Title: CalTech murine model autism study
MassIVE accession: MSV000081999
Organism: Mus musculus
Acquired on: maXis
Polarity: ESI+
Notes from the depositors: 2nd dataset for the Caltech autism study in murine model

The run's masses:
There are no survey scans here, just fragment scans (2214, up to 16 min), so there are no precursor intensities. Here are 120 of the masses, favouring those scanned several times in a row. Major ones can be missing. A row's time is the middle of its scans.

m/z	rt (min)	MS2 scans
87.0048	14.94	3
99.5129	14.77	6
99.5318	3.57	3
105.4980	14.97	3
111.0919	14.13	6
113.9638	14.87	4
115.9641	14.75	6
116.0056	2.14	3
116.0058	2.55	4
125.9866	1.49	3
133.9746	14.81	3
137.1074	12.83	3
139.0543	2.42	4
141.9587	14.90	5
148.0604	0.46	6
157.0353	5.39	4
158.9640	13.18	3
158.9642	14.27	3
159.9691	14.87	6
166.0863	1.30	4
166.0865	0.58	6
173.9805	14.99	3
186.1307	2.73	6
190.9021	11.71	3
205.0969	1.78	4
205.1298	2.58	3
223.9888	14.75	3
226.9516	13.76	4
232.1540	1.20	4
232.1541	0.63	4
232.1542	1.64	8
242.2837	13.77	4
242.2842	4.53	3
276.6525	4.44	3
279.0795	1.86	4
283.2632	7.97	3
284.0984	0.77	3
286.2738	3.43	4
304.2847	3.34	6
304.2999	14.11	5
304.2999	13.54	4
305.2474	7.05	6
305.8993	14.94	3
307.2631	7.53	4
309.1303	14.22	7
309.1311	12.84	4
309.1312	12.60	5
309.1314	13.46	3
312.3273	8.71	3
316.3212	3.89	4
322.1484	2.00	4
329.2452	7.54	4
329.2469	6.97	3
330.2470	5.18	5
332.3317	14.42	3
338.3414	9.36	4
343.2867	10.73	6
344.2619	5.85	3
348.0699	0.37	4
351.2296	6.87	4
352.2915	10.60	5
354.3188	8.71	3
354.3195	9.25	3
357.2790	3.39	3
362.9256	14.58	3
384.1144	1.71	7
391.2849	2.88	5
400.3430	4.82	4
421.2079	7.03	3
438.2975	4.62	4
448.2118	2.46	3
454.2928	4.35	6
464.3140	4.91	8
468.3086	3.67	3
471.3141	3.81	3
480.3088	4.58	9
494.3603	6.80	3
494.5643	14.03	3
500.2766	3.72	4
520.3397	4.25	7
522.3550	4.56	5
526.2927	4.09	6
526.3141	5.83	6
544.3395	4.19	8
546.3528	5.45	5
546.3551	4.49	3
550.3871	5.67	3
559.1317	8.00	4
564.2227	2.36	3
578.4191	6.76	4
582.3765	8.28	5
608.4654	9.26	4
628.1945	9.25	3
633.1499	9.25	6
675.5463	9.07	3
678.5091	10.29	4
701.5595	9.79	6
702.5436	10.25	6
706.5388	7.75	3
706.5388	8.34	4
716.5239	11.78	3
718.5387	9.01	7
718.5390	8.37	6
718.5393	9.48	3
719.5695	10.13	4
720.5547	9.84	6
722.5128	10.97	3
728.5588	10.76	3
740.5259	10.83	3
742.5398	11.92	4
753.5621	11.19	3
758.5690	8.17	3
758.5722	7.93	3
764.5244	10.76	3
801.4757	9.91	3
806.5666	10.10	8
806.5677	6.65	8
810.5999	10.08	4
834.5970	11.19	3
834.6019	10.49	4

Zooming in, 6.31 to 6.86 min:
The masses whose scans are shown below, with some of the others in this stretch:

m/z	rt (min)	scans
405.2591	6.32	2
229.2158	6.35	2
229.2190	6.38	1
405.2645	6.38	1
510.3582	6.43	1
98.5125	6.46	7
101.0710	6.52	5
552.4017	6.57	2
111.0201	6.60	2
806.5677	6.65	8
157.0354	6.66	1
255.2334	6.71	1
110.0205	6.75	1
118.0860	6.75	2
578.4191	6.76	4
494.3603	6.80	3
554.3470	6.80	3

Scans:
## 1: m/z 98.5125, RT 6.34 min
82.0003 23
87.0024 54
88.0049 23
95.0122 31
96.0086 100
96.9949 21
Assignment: No annotation.

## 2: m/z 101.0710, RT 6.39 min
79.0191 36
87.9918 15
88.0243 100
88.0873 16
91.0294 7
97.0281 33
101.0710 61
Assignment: Likely formula C4H8N2O ([M+H]+, ion C4H9N2O+). Much of the strong signal is not assigned to this ion.

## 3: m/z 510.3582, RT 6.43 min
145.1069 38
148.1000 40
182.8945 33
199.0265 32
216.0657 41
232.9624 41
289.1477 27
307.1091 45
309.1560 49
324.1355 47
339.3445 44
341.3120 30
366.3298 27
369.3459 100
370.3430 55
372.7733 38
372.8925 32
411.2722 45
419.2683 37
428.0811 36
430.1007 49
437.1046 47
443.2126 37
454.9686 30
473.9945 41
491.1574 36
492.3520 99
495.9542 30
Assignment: Ion formula probably C25H53NO7P+. This scan alone may not settle the call.

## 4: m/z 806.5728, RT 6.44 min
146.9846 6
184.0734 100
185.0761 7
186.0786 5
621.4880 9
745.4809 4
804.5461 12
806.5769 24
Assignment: Likely the lipid PC 38:6 (C46H80NO8P, [M+H]+). This scan alone may not settle the call. Confidence 0.79.
Annotated peaks:
806.5769 precursor
184.0734 C5H15NO4P+
146.9846 C4H4O4P+

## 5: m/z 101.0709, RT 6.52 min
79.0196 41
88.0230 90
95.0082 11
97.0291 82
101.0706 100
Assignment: Likely formula C4H8N2O ([M+H]+, ion C4H9N2O+). Much of the strong signal is not assigned to this ion.

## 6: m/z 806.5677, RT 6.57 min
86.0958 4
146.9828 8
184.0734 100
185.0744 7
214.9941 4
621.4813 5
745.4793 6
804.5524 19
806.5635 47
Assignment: Likely formula C46H80NO8P ([M+H]+, ion C46H81NO8P+). Confidence 0.90. Likely class: Glycerophospholipids.
Annotated peaks:
806.5635 precursor
621.4813 C34H70O7P+
214.9941 C4H8O8P+
184.0734 C5H15NO4P+
146.9828 C4H4O4P+
86.0958 C5H12N+

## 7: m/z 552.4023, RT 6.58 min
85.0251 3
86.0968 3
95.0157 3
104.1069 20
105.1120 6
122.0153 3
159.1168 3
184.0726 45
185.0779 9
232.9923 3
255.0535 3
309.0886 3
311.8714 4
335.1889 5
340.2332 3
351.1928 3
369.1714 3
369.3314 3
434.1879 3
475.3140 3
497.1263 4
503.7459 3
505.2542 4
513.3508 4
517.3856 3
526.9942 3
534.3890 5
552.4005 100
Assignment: Lipid: LPC 20:0 (C28H58NO7P, [M+H]+).
Annotated peaks:
552.4005 precursor
534.3890 C28H57NO6P+ (H2O lost)
475.3140 C25H48O6P+
351.1928 C16H32O6P+
184.0726 C5H15NO4P+
159.1168 C12H15+
104.1069 C5H14NO+
86.0968 C5H12N+

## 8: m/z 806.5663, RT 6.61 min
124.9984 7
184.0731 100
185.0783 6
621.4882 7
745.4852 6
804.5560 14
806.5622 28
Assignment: Likely the lipid PC 38:6 (C46H80NO8P, [M+H]+). Confidence 0.75.
Annotated peaks:
184.0731 C5H15NO4P+
124.9984 C2H6O4P+

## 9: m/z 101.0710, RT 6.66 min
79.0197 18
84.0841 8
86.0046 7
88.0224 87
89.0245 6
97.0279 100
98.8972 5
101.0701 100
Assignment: Likely formula C4H8N2O ([M+H]+, ion C4H9N2O+). Much of the strong signal is not assigned to this ion.

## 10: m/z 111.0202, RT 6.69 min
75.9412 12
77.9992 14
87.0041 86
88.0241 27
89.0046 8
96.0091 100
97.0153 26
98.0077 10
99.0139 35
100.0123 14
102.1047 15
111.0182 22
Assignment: Ion formula probably C2H8O3P+. This scan alone may not settle the call. Much of the strong signal is not assigned to this ion.

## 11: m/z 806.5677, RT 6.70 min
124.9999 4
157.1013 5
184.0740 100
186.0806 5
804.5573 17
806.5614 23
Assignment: Likely formula C46H80NO8P ([M+H]+, ion C46H81NO8P+). Confidence 0.83. Likely class: Glycerophospholipids.
Annotated peaks:
157.1013 C12H13+
124.9999 C2H6O4P+

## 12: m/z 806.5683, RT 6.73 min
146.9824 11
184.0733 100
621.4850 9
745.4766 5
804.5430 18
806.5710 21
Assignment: Likely formula C46H80NO8P ([M+H]+, ion C46H81NO8P+). This scan alone may not settle the call. Confidence 0.82.
Annotated peaks:
806.5710 precursor
184.0733 C5H15NO4P+

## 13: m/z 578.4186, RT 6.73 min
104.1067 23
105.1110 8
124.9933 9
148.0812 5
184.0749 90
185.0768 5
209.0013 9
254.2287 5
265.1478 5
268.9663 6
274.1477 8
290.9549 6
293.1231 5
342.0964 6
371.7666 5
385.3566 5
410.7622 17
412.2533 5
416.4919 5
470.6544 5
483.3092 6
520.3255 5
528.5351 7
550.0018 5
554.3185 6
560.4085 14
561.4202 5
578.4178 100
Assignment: Likely the lipid LPC 22:1 (C30H60NO7P, [M+H]+). Confidence 0.75.
Annotated peaks:
578.4178 precursor
560.4085 C30H59NO6P+ (H2O lost)
184.0749 C12H10NO+
104.1067 C5H14NO+

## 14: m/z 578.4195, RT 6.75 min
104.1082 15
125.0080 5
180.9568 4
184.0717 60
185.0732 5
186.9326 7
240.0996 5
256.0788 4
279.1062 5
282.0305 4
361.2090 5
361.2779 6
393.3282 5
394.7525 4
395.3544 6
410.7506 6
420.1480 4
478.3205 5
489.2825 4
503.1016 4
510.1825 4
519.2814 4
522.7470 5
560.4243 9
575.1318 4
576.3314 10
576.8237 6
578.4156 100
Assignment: Lipid: LPC 22:1 (C30H60NO7P, [M+H]+).
Annotated peaks:
578.4156 precursor
395.3544 C28H45N+•
240.0996 C8H19NO5P+
184.0717 C5H15NO4P+

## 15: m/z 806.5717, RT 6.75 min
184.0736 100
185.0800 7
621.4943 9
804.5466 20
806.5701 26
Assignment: Fragments are those of a phosphatidylcholine. Mass fits PC 38:6, C46H80NO8P, as [M+H]+.
Annotated peaks:
806.5701 precursor
185.0800 C9H13O4+
184.0736 C5H15NO4P+

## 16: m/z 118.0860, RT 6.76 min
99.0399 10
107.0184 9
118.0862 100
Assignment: Ion formula probably C5H12NO2+. This scan alone may not settle the call.

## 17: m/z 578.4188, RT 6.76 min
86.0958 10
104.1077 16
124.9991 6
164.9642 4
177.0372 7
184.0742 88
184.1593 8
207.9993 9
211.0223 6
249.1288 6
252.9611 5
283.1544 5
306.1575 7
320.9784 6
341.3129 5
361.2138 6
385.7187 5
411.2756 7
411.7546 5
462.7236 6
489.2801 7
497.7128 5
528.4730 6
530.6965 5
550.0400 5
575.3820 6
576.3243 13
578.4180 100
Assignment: [M+H]+ of LPC 22:1, C30H60NO7P (rule-based lipid annotation).
Annotated peaks:
578.4180 precursor
361.2138 C18H34O5P+
207.9993 C5H7NO6P+
124.9991 C2H6O4P+
104.1077 C5H14NO+
86.0958 C5H12N+

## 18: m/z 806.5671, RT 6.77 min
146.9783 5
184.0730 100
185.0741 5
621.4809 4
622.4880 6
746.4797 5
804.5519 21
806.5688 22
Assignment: Likely formula C46H80NO8P ([M+H]+, ion C46H81NO8P+). Confidence 0.91.
Annotated peaks:
806.5688 precursor
621.4809 C34H70O7P+
184.0730 C5H15NO4P+

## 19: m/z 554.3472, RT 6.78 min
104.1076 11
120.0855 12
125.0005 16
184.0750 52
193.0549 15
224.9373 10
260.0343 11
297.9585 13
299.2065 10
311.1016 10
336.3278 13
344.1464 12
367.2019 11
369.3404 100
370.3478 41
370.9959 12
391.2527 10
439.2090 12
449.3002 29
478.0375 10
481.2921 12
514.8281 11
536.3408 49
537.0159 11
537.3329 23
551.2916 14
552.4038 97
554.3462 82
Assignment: Composition C26H53NO9P+; not identified further. This scan alone may not settle the call.

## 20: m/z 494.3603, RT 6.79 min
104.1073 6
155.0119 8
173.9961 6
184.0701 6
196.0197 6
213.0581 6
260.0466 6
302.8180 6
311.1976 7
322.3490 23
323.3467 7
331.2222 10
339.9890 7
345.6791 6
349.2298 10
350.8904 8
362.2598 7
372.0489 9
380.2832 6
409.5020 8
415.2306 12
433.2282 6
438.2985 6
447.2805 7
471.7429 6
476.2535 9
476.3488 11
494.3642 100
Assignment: Precursor loses H2O to 476.3488, C4H8 to 438.2985. Small ions: 104.1073 C5H14NO+. Commonly read as 104.1073 (choline), though other structures fit.

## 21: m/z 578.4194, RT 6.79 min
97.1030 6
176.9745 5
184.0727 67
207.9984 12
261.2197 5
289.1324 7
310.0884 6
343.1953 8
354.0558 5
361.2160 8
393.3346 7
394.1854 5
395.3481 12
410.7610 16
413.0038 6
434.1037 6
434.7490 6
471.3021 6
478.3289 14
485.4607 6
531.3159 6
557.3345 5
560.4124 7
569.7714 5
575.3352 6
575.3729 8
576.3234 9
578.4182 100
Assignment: A weak lead: LPC 22:1, C30H60NO7P, [M+H]+. This scan alone may not settle the call. Confidence 0.69.
Annotated peaks:
578.4182 precursor
478.3289 C24H49NO6P+
393.3346 C25H45O3+
261.2197 C18H29O+
184.0727 C5H15NO4P+

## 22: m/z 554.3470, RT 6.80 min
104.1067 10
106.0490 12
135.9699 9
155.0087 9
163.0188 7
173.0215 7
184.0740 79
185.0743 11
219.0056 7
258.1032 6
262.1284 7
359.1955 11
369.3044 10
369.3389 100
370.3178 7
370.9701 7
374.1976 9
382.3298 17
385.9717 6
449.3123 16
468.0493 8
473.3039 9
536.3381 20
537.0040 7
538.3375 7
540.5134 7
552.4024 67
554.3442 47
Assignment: Ion formula probably C26H53NO9P+.

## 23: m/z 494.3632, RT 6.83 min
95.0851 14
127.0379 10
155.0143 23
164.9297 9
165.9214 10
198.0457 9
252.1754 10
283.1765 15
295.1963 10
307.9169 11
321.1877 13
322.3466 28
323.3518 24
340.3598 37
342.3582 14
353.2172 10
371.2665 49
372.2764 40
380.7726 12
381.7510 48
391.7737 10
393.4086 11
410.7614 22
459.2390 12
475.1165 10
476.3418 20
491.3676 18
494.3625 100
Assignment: Ion formula probably C25H53NO6P+. This scan alone may not settle the call.

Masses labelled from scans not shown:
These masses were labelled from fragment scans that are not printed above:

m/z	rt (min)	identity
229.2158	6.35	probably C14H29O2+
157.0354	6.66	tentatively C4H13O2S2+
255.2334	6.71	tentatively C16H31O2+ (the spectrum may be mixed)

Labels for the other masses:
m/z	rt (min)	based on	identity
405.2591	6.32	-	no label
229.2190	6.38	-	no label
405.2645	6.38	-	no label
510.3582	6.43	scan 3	tentatively C25H53NO7P+
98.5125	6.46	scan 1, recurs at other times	no label (perhaps background, or a peak's tail)
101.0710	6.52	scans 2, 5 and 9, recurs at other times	probably C4H8N2O [M+H]+ (the spectrum may be mixed) (perhaps background, or a peak's tail)
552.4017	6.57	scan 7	LPC 20:0, C28H58NO7P [M+H]+
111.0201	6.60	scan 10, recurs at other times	tentatively C2H8O3P+ (the spectrum may be mixed) (perhaps background, or a peak's tail)
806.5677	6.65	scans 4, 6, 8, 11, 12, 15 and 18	likely PC 38:6, C46H80NO8P [M+H]+
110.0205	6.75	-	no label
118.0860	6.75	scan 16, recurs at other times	tentatively C5H12NO2+ (perhaps background, or a peak's tail)
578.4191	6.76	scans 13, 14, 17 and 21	likely LPC 22:1, C30H60NO7P [M+H]+
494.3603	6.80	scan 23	tentatively C25H53NO6P+
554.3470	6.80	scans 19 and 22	probably C26H53NO9P+